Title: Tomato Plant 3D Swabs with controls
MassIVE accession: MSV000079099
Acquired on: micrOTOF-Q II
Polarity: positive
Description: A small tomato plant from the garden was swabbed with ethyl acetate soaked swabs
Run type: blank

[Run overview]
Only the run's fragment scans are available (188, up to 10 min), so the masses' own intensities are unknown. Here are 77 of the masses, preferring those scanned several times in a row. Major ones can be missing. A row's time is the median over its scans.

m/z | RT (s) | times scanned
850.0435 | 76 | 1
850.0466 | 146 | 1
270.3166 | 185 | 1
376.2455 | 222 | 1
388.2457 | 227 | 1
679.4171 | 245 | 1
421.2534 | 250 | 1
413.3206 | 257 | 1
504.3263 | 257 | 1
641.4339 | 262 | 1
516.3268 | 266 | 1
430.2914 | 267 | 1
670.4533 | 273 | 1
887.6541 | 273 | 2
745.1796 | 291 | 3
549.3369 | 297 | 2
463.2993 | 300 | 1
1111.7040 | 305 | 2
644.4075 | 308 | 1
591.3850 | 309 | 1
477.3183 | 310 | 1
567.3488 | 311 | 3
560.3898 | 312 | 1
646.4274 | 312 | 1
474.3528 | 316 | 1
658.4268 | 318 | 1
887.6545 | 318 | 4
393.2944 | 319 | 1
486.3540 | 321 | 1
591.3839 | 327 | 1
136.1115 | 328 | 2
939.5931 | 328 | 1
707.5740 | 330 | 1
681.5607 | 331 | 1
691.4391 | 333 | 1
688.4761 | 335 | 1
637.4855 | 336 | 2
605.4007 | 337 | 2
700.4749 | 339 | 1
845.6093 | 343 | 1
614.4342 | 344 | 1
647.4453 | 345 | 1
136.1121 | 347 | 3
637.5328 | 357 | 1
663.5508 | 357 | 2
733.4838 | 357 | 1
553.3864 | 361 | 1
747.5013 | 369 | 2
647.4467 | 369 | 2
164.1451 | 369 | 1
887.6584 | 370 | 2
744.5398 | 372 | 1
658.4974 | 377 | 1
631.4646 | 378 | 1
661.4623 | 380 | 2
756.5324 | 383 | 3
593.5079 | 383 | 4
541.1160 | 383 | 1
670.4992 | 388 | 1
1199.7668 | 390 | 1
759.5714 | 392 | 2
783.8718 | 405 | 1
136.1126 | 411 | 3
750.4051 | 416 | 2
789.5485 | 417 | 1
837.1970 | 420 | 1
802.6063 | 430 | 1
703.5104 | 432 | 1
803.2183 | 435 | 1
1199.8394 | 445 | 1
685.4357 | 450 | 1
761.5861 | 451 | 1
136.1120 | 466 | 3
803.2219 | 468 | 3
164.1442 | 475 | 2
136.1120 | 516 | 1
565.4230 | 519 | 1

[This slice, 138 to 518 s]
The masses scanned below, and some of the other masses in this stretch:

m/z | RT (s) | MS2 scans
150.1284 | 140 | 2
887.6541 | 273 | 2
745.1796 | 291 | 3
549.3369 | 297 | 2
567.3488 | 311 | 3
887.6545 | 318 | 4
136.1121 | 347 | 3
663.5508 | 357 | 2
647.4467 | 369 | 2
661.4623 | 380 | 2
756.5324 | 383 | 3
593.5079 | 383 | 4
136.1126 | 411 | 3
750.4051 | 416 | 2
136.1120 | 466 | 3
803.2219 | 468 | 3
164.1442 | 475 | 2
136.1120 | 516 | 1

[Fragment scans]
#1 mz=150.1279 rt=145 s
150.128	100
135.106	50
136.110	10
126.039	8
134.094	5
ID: Composition C10H16N+; not identified further.

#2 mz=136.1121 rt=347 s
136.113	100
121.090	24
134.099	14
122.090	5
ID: Composition C9H14N+; not identified further. Class: Pyridines and derivatives.

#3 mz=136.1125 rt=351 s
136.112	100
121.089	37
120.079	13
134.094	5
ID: Composition C9H14N+; not identified further.

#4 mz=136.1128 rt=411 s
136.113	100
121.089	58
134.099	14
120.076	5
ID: Composition C9H14N+; not identified further. Class: Pyridines and derivatives.

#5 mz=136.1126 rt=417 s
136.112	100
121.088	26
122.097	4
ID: Composition C9H14N+; not identified further.
Peaks: 136.112 = C9H14N+ precursor | 122.097 = C8H12N+ (CH2 lost)

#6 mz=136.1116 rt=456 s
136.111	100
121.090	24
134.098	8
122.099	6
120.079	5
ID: Composition C9H14N+; not identified further.
Peaks: 136.111 = C9H14N+ precursor | 122.099 = C8H12N+ (CH2 lost)

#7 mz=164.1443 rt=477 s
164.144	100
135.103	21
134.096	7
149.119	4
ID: Ion C11H18N+, likely [M+H]+ of C11H17N; structure open.
Structure candidates for C11H17N [M+H]+, most likely first: 2-butan-2-yl-4,5-dimethylpyridine, CCC(C)c1cc(C)c(C)cn1, p=0.40 | 3,4,6-trimethyl-2-propylpyridine, CCCc1nc(C)cc(C)c1C, p=0.07 | 2-butan-2-yl-4,6-dimethylpyridine, CCC(C)c1cc(C)cc(C)n1, p=0.06 | other, p=0.47
Peaks: 164.144 = C11H18N+ precursor | 134.096 = C9H12N+ (C2H6 lost)

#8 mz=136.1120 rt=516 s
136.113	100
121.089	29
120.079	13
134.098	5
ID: Composition C9H14N+; not identified further.

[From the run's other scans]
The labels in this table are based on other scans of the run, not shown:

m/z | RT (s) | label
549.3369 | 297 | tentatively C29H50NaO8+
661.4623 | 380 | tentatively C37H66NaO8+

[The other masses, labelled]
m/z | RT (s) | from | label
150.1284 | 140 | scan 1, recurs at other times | C10H16N+ (perhaps background, or a peak's tail)
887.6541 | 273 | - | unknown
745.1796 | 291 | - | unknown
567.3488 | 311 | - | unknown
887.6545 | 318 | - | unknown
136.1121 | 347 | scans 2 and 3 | C9H14N+
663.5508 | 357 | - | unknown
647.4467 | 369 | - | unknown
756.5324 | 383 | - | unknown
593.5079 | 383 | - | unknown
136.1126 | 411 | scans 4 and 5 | C9H14N+
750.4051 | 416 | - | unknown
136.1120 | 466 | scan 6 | C9H14N+
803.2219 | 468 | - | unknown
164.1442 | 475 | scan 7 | probably C11H17N [M+H]+
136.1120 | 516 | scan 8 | C9H14N+